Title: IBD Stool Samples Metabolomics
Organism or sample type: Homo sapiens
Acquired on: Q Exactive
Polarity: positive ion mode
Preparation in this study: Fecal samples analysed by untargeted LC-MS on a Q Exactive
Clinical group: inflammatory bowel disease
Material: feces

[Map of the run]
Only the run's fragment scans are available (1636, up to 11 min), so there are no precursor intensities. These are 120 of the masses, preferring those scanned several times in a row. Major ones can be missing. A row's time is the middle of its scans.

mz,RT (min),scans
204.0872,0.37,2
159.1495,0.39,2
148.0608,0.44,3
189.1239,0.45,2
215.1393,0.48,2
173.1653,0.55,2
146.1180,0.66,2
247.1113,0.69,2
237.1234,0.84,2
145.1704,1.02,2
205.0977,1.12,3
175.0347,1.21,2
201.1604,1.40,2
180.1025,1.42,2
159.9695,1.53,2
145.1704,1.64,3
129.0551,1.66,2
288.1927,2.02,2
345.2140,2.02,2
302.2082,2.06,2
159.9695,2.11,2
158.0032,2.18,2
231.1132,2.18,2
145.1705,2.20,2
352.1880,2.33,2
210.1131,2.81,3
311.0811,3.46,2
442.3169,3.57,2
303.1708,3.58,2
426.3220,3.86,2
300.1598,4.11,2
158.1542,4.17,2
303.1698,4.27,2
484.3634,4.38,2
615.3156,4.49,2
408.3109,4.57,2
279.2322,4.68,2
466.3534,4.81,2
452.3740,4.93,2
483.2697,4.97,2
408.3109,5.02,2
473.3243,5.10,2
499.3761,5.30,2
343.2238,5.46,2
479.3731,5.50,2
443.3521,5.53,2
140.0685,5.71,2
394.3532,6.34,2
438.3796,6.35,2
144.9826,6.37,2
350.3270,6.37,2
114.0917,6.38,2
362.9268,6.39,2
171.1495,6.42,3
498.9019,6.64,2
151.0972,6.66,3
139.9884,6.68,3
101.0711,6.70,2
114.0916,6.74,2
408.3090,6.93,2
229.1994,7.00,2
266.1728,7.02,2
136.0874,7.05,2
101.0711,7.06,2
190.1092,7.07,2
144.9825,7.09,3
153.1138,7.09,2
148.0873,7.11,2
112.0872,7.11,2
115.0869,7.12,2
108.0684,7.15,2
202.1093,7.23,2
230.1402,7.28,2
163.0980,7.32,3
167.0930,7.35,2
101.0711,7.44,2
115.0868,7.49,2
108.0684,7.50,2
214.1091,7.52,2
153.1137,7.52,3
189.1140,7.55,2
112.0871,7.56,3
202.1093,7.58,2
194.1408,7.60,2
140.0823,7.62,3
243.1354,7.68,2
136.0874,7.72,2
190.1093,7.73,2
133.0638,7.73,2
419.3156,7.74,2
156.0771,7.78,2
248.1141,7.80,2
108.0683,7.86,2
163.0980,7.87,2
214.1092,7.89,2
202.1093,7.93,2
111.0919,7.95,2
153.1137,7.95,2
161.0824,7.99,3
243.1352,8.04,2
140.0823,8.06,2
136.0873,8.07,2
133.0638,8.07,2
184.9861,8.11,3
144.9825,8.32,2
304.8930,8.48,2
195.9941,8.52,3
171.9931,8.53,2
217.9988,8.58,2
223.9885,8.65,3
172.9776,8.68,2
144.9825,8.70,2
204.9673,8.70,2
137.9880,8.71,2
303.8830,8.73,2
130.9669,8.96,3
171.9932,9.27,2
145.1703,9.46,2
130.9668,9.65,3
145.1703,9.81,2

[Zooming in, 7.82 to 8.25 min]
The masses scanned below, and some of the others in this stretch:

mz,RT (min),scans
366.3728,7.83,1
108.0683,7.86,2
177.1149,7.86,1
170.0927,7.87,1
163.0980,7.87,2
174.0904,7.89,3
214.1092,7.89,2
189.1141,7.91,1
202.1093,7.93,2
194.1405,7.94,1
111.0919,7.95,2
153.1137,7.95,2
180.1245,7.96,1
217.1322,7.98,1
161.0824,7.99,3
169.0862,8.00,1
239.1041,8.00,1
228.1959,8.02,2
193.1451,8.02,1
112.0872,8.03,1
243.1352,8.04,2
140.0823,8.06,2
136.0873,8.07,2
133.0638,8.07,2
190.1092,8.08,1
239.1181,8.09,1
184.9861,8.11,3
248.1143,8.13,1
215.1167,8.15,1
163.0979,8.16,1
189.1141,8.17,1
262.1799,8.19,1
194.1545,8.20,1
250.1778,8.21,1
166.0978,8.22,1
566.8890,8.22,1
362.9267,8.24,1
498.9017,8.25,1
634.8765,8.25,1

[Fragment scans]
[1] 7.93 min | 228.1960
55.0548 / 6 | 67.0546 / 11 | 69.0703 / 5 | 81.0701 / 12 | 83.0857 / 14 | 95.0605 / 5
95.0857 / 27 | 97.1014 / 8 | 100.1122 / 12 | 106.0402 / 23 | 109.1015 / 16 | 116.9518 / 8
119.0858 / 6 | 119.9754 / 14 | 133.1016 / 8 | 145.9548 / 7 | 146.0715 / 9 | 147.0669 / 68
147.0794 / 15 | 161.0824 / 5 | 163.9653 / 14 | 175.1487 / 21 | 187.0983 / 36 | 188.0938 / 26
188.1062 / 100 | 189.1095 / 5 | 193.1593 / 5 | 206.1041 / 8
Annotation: Assigned ions: 175.1487 C13H19+, 109.1015 C8H13+, 95.0857 C7H11+. C13H26NO2+; most likely C13H25NO2 as [M+H]+. No structure assigned. Some main peaks are unassigned, so the spectrum may be mixed.

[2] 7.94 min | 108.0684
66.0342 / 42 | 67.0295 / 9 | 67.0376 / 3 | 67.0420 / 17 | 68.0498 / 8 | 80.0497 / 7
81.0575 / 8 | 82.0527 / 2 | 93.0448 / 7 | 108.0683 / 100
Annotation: Neutral losses: HCN to 81.0575. Small ions: 93.0448 C5H5N2+, 80.0497 C5H6N+, 68.0498 C4H6N+, 67.0295 C3H3N2+, 66.0342 C4H4N+.

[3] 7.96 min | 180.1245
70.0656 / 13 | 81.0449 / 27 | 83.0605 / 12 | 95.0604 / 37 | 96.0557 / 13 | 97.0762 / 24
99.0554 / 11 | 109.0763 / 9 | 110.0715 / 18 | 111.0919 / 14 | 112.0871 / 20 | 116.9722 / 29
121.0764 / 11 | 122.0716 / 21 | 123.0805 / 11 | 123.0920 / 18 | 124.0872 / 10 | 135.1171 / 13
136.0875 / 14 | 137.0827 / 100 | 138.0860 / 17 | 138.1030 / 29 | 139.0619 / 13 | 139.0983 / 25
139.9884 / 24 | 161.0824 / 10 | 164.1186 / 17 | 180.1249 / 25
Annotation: Peaks explained: 137.0827 C6H9N4+, 95.0604 C5H7N2+. Ion formula probably C8H14N5+.

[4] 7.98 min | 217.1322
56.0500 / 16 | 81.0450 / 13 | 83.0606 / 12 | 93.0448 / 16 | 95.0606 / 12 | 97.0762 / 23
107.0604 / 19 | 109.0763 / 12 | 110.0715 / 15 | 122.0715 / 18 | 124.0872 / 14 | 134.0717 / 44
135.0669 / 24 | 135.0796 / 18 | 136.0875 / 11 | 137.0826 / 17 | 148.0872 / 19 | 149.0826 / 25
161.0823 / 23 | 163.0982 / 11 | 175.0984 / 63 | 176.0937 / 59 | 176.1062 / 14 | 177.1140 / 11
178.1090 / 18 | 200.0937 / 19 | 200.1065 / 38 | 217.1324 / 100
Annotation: Neutral losses: NH3 to 200.1065. Small ions: 161.0823 C8H9N4+, 149.0826 C7H9N4+, 148.0872 C8H10N3+, 107.0604 C6H7N2+, 97.0762 C5H9N2+.

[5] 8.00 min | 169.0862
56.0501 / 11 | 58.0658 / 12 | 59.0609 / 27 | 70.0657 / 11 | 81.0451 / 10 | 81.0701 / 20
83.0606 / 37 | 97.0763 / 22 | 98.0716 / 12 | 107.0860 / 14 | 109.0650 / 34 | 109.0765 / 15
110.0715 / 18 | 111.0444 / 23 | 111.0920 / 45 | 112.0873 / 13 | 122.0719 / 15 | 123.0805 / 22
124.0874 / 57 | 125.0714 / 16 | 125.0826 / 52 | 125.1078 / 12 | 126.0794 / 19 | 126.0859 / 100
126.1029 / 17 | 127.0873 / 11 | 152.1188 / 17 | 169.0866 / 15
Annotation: Neutral losses: HNCO to 126.0794, CH2O2 to 123.0805, C2H4O2 to 109.0650. Small ions: 124.0874 C6H10N3+, 111.0920 C6H11N2+, 111.0444 C6H7O2+, 109.0650 C7H9O+, 59.0609 C2H7N2+.

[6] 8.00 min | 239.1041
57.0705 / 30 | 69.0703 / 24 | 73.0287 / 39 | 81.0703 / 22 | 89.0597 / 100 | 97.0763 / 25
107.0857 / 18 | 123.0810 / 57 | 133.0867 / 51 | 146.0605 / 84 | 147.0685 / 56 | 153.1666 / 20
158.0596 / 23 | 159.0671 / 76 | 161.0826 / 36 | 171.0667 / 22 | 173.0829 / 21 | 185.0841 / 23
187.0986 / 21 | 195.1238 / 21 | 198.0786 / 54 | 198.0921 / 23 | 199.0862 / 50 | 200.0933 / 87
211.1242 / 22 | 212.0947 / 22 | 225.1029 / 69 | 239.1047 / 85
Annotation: Small ions: 159.0671 C8H7N4+, 133.0867 C6H13O3+, 123.0810 C8H11O+, 89.0597 C4H9O2+, 73.0287 C3H5O2+. Commonly read as 133.0867 (polyethylene glycol unit), 89.0597 (polyethylene glycol unit), though other structures fit.

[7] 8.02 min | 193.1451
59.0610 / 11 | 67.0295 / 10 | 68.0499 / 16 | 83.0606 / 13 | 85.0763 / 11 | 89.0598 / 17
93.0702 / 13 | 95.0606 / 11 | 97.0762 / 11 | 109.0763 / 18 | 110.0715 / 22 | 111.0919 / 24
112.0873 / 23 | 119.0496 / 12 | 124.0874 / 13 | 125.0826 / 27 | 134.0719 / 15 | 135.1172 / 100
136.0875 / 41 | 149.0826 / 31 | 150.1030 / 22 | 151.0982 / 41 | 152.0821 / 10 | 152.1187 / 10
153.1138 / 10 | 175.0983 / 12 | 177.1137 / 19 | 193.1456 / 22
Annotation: Neutral losses: C3H6 to 151.0982, C3H9N to 134.0719, C5H8 to 125.0826. Ion formula probably C10H17N4+. This spectrum alone may not be enough to confirm it.

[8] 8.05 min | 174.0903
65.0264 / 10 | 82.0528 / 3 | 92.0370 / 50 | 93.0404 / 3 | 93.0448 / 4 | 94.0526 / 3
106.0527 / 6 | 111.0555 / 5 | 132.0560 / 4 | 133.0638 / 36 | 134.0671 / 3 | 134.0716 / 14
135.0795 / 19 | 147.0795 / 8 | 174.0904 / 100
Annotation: Neutral losses: HCN to 147.0795. Small ions: 134.0716 C7H8N3+, 132.0560 C7H6N3+.

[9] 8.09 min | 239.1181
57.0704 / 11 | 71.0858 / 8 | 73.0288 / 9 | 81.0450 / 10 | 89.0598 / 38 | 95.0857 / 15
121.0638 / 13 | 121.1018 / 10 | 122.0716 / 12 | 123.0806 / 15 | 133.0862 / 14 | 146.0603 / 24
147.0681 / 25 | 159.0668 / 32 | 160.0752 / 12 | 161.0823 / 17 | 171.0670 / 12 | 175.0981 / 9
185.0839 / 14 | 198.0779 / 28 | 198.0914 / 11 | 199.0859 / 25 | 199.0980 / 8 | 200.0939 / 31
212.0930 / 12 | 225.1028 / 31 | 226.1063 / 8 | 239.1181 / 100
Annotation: Ion formula probably C15H15N2O+. A better scan would help confirm this.

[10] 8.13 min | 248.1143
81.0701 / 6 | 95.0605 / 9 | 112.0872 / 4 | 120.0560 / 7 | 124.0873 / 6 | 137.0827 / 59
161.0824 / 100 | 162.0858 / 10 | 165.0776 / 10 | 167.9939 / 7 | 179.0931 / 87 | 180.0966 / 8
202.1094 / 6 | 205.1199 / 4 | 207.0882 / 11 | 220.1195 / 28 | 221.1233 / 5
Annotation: Neutral losses: CO to 220.1195. Peaks explained: 179.0931 C8H11N4O+, 161.0824 C8H9N4+, 137.0827 C6H9N4+. Ion formula probably C11H14N5O2+.

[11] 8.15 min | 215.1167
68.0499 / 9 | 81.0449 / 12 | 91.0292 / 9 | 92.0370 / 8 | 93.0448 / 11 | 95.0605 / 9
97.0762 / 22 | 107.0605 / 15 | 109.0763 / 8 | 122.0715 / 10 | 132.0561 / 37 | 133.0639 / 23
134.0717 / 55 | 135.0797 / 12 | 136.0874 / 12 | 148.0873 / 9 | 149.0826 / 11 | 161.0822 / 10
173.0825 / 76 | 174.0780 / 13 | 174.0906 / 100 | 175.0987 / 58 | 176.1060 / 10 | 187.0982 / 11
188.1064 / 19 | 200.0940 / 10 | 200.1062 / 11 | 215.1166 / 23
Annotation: Neutral losses: HCN to 188.1064. Small ions: 174.0780 C8H8N5+, 173.0825 C9H9N4+, 107.0605 C6H7N2+, 97.0762 C5H9N2+, 81.0449 C4H5N2+.

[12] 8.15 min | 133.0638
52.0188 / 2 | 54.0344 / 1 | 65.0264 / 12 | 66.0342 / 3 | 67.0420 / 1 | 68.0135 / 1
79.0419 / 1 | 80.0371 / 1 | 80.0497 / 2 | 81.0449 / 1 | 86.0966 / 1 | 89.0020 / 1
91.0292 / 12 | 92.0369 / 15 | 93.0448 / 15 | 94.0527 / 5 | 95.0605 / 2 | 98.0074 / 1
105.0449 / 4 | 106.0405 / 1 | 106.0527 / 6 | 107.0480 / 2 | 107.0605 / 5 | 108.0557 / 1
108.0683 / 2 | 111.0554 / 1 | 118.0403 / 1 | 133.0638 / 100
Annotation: Neutral losses: HCN to 106.0527. Small ions: 118.0403 C6H4N3+, 105.0449 C6H5N2+, 93.0448 C5H5N2+, 91.0292 C5H3N2+, 66.0342 C4H4N+.

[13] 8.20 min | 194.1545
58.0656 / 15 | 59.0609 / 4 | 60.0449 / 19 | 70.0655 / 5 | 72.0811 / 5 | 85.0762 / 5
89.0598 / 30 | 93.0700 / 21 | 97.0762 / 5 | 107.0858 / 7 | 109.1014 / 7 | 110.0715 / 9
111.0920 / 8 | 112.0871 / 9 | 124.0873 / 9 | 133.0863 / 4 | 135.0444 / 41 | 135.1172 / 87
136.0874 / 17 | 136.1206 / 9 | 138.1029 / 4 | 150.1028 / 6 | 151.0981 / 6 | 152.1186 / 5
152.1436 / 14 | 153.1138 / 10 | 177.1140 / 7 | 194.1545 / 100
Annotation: Neutral losses: C2H2O to 152.1436. C12H20NO+; most likely C12H19NO as [M+H]+. No structure assigned. A better scan would help confirm this.

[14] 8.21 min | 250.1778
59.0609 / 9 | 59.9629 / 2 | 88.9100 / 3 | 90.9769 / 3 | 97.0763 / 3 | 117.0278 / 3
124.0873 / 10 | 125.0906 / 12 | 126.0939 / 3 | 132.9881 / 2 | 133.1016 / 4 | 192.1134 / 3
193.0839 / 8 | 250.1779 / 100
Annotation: Composition C13H25NNaO2+; not identified further. Another ion of the same compound would help confirm this.

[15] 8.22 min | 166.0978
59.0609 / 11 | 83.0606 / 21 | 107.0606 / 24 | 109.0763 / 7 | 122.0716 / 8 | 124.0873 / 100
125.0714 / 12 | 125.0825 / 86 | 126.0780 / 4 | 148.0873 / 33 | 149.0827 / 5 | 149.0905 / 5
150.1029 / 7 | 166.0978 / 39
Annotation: Neutral losses: H2O to 148.0873, C2H2O to 124.0873. Assigned ions: 148.0873 C8H10N3+, 124.0873 C6H10N3+. C8H12N3O+; most likely C8H11N3O as [M+H]+. No structure assigned.
Candidates for C8H11N3O [M+H]+, with the chance of each: N-(2,5-dimethylpyrimidin-4-yl)acetamide, CC(=O)Nc1nc(C)ncc1C (in silico) 9%; CC(=O)Nc1cnc(C)nc1C (in silico) 4%; CC(=O)Nc1nc(C)cnc1C (in silico) 4%; none of these 83%

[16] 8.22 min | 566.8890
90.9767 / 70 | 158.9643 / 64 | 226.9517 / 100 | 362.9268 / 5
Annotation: Reads as salt cluster ion.

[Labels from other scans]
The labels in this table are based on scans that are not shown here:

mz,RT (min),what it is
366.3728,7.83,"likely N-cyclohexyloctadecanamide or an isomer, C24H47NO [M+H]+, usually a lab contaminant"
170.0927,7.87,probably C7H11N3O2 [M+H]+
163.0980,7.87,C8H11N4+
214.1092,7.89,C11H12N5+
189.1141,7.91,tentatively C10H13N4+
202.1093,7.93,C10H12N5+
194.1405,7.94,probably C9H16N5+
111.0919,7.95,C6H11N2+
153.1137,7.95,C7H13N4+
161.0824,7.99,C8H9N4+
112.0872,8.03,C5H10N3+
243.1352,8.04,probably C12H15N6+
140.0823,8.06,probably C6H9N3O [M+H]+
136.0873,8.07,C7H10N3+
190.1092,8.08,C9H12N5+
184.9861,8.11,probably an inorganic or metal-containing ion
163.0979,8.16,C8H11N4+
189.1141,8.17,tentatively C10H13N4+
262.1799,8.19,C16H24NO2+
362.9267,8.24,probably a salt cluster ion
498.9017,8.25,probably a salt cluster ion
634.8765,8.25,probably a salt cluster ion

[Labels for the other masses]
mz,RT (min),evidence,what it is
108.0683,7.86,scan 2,unassigned
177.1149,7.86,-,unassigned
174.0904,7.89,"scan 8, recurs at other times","unassigned (perhaps background, or a peak's tail)"
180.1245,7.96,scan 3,tentatively C8H14N5+
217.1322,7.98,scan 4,unassigned
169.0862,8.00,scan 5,unassigned
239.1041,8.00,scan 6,unassigned
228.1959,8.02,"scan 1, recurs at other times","probably C13H25NO2 [M+H]+ (the spectrum may be mixed) (perhaps background, or a peak's tail)"
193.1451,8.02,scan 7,tentatively C10H17N4+
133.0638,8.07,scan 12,unassigned
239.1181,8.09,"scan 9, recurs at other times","tentatively C15H15N2O+ (perhaps background, or a peak's tail)"
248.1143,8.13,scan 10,tentatively C11H14N5O2+
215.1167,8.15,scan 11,unassigned
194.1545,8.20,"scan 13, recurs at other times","probably C12H19NO [M+H]+ (perhaps background, or a peak's tail)"
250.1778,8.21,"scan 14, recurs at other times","probably C13H25NNaO2+ (perhaps background, or a peak's tail)"
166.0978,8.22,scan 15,probably C8H11N3O [M+H]+
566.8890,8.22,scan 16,probably a salt cluster ion